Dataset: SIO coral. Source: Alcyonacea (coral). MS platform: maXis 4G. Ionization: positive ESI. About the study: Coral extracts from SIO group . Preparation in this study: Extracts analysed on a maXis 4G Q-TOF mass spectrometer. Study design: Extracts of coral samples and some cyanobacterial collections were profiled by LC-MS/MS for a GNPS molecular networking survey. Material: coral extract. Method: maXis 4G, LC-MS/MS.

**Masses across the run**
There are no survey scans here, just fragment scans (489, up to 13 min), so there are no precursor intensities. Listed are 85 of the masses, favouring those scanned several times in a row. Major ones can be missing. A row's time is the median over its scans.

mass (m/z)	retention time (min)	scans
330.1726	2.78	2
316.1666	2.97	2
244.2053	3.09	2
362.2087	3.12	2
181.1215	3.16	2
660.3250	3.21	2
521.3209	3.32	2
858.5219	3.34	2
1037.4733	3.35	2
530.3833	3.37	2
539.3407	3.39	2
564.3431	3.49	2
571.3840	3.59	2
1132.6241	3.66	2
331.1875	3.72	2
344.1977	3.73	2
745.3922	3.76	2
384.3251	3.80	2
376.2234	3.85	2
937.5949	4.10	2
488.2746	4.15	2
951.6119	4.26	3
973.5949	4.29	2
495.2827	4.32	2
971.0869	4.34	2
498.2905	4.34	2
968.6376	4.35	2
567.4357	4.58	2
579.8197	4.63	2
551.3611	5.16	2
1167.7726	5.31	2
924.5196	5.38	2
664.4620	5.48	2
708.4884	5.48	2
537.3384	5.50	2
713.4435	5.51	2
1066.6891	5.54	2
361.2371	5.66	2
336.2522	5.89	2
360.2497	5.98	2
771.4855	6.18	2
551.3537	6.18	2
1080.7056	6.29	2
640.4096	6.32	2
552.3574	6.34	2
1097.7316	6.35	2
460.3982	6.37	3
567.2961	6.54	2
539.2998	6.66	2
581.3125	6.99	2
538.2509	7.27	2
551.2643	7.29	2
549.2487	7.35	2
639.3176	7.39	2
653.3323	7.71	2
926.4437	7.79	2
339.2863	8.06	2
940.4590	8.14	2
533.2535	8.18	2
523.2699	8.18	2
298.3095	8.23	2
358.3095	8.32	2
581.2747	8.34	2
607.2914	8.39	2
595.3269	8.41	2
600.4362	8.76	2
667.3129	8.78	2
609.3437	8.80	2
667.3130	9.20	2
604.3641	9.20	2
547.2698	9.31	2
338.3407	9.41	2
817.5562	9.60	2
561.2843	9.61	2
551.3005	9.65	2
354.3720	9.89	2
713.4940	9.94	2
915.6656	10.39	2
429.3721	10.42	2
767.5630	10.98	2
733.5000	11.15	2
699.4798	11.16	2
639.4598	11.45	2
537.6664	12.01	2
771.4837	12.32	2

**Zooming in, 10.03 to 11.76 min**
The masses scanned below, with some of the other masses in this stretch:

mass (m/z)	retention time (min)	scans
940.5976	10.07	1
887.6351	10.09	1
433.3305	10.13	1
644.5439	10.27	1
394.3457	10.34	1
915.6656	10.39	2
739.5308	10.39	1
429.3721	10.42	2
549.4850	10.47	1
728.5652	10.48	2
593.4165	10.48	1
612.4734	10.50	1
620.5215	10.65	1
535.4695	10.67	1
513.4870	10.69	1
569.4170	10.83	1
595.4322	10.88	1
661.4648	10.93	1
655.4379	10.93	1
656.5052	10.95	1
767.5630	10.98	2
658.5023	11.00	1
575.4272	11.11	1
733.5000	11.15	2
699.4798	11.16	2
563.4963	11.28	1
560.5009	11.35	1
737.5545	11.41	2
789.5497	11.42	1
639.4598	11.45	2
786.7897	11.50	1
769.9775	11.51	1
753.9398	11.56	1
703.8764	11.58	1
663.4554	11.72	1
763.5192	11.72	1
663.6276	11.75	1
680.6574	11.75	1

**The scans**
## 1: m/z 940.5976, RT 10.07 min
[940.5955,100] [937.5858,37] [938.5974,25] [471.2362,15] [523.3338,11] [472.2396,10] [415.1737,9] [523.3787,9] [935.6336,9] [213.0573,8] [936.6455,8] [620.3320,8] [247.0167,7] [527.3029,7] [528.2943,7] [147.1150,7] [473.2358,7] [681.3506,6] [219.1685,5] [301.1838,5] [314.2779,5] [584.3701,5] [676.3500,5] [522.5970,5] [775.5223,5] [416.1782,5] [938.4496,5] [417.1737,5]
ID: Tentative composition C56H84NaO10+. The selected precursor is its M+1 isotope peak.

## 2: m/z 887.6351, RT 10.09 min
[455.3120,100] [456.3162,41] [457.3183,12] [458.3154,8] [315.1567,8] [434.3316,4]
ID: Composition C54H88NaO8+; not identified further. (p = 0.91)

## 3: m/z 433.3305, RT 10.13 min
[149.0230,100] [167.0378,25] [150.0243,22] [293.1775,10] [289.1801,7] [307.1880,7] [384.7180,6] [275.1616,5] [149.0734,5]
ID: Composition C27H45O4+; not identified further. (p = 0.99).
Assigned peaks:
- 149.0230 C8H5O3+
- 289.1801 C18H25O3+
- 307.1880 C18H27O4+

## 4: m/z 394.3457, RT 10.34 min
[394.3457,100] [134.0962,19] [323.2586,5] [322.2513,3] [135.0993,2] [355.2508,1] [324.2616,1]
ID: [M+H]+ of C28H43N, probably DODPA, CC(C)(C)CC(C)(C)c1ccc(Nc2ccc(C(C)(C)CC(C)(C)C)cc2)cc1. (p = 0.71).
Possible structures for C28H43N [M+H]+ (probability):
- DODPA, CC(C)(C)CC(C)(C)c1ccc(Nc2ccc(C(C)(C)CC(C)(C)C)cc2)cc1: 0.71
- CCCCCC(C)(C)c1ccc(Nc2ccc(C(C)(C)CCCCC)cc2)cc1: 0.12
- CCC(C)(C)C(C)(C)c1ccc(Nc2ccc(C(C)(C)C(C)(C)CC)cc2)cc1: 0.04
- other: 0.13
Assigned peaks:
- 134.0962 C9H12N+
- 322.2513 C23H32N+
- 323.2586 C23H33N+•
- 394.3457 C28H44N+ precursor

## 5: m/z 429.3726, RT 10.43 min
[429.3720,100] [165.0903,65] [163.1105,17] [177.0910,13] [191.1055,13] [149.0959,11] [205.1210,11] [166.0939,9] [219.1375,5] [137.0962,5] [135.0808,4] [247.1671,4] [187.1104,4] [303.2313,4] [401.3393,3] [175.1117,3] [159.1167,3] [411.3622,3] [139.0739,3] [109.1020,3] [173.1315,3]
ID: Composition C29H49O2+; not identified further. (p = 0.99). Likely class: Prenol lipids.
Assigned peaks:
- 135.0808 C9H11O+
- 137.0962 C9H13O+
- 139.0739 C8H11O2+
- 149.0959 C10H13O+
- 159.1167 C12H15+
- 163.1105 C11H15O+
- 165.0903 C10H13O2+
- 173.1315 C13H17+
- 175.1117 C12H15O+
- 177.0910 C11H13O2+
- 187.1104 C13H15O+
- 191.1055 C12H15O2+
- 205.1210 C13H17O2+
- 219.1375 C14H19O2+
- 303.2313 C20H31O2+
- 401.3393 C27H45O2+
- 411.3622 C29H47O+
- 429.3720 C29H49O2+ precursor

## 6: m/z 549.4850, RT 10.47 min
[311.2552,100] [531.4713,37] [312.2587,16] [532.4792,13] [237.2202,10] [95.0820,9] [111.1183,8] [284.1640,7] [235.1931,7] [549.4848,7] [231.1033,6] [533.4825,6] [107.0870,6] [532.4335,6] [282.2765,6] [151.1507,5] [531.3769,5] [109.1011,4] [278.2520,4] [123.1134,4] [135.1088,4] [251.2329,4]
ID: Candidate ion formulas, none certain: C33H66NaO4+, score 0.09.

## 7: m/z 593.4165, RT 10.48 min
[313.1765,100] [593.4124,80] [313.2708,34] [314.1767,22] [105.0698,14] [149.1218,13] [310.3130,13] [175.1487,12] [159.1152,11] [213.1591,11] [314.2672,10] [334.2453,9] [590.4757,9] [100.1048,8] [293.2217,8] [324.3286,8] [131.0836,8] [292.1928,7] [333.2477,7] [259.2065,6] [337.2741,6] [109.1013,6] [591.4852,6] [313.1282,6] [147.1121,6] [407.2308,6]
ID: Low-mass fragments fit 147.1121 C6H15N2O2+, 109.1013 C8H13+, 105.0698 C8H9+.

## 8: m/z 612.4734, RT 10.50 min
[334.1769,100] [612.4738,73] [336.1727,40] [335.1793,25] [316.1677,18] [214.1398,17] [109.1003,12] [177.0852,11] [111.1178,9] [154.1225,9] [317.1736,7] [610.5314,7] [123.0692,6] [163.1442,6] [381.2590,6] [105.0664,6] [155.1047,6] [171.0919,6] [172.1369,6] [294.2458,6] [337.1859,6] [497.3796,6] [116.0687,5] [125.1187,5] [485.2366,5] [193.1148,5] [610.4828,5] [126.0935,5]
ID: Low-mass fragments fit 154.1225 C9H16NO+, 109.1003 C8H13+.

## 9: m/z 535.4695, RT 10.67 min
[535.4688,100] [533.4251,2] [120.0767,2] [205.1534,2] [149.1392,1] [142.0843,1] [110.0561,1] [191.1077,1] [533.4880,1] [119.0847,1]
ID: Composition C32H64NaO4+; not identified further. Another ion of the same compound would help confirm this.

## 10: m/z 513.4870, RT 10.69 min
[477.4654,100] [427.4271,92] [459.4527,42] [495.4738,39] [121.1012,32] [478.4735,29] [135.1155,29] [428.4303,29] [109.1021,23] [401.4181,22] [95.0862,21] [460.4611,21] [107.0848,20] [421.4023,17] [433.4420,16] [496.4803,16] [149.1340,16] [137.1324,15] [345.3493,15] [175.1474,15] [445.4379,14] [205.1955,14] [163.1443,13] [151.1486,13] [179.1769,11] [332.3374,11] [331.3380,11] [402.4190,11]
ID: Composition C32H65O4+; not identified further. (p = 1.00).
Assigned peaks:
- 95.0862 C7H11+
- 107.0848 C8H11+
- 121.1012 C9H13+
- 135.1155 C10H15+
- 137.1324 C10H17+
- 151.1486 C11H19+
- 175.1474 C13H19+
- 205.1955 C15H25+
- 427.4271 C31H55+
- 445.4379 C31H57O+
- 459.4527 C32H59O+
- 477.4654 C32H61O2+
- 495.4738 C32H63O3+

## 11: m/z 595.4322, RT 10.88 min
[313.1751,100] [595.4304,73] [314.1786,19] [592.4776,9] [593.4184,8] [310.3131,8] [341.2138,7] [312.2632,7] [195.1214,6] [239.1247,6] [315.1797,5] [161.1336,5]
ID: Tentative composition C36H60NaO5+. (p = 0.79).
Assigned peaks:
- 195.1214 C8H19O5+
- 239.1247 C11H20NaO4+
- 313.1751 C18H26NaO3+
- 595.4304 C36H60NaO5+ precursor

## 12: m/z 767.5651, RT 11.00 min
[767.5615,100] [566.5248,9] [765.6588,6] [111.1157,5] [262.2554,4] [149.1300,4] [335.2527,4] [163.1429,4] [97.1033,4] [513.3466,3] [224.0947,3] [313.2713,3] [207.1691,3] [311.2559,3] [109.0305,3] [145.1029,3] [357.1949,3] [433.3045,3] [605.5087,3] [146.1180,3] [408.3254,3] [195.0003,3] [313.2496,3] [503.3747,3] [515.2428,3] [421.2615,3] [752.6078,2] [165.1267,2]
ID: Mass differences fit C6H10O5 to 605.5087. Low-mass fragments fit 163.1429 C7H19N2O2+, 111.1157 C8H15+.

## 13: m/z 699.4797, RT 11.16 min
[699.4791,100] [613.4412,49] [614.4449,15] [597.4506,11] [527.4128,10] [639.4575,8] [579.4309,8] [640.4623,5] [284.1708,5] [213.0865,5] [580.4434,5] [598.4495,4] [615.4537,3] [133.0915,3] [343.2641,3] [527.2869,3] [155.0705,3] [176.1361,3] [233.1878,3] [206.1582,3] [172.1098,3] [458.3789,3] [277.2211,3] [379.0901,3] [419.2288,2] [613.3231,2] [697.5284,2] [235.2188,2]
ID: Mass differences fit C2H4O2 to 639.4575. Low-mass fragments fit 155.0705 C8H11O3+.

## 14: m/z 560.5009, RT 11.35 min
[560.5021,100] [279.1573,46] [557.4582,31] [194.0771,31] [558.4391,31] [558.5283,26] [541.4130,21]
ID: Composition C34H67NNaO3+; not identified further. Another ion of the same compound would help confirm this.

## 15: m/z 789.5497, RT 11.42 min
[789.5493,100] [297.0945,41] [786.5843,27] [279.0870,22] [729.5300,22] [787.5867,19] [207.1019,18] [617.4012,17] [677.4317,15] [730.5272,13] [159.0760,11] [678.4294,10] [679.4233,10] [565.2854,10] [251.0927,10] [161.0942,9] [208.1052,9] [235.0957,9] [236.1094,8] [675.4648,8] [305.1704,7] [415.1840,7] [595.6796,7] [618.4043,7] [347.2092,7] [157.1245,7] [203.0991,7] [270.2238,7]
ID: Mass differences fit C2H4O2 to 729.5300. Low-mass fragments fit 159.0760 C6H11N2O3+.

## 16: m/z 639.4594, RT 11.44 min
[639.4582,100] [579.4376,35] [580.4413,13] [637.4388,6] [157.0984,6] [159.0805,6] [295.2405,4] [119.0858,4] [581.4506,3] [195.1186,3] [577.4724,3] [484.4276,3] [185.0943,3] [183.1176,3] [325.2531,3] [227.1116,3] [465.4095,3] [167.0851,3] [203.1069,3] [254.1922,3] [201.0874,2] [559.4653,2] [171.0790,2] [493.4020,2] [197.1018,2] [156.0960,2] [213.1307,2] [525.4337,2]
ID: Tentative composition C38H64NaO6+. (p = 0.79).
Assigned peaks:
- 119.0858 C9H11+
- 159.0805 C11H11O+
- 167.0851 C13H11+
- 171.0790 C12H11O+
- 197.1018 C7H17O6+
- 201.0874 C11H14NaO2+
- 203.1069 C13H15O2+
- 295.2405 C22H31+
- 325.2531 C23H33O+
- 465.4095 C33H53O+
- 579.4376 C36H60NaO4+
- 581.4506 C36H62NaO4+
- 639.4582 C38H64NaO6+ precursor

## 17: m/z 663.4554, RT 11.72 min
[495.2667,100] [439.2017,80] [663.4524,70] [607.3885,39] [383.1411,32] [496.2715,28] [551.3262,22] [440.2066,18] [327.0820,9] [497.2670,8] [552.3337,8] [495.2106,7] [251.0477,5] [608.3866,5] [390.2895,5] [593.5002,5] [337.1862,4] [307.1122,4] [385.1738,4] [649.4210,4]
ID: [M+H]+ of Tris(2,4-di-tert-butylphenyl)phosphate (C42H63O4P); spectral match. CC(C)(C)c1ccc(OP(=O)(Oc2ccc(C(C)(C)C)cc2C(C)(C)C)Oc2ccc(C(C)(C)C)cc2C(C)(C)C)c(C(C)(C)C)c1 Regioisomers cannot be ruled out by MS2.
Assigned peaks:
- 383.1411 C22H24O4P+
- 439.2017 C26H32O4P+
- 495.2667 C30H40O4P+
- 551.3262 C34H48O4P+
- 607.3885 C38H56O4P+
- 663.4524 C42H64O4P+ precursor

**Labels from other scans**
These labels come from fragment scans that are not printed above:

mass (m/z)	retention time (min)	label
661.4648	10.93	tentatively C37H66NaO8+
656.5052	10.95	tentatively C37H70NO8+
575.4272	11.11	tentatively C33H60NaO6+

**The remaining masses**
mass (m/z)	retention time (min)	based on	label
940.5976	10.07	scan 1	perhaps an isotope peak of C56H84NaO10+
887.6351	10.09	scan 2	C54H88NaO8+
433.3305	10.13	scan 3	C27H45O4+
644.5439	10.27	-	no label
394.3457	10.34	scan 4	likely DODPA, C28H43N [M+H]+, usually a lab contaminant
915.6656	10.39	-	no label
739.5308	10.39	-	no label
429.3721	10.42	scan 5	C29H49O2+
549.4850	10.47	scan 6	no label
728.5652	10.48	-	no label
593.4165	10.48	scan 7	no label
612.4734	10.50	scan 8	no label
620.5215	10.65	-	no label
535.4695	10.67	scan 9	probably C32H64NaO4+
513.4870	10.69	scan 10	C32H65O4+
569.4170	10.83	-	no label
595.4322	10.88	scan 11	tentatively C36H60NaO5+
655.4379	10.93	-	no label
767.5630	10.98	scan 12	no label
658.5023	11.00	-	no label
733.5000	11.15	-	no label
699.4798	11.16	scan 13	no label
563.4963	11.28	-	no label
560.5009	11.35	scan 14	probably C34H67NNaO3+
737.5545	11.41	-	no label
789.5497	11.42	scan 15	no label
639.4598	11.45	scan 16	tentatively C38H64NaO6+
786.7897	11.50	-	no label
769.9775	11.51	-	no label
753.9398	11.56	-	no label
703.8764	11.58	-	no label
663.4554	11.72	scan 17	putatively Tris(2,4-di-tert-butylphenyl)phosphate, C42H63O4P [M+H]+, usually a lab contaminant
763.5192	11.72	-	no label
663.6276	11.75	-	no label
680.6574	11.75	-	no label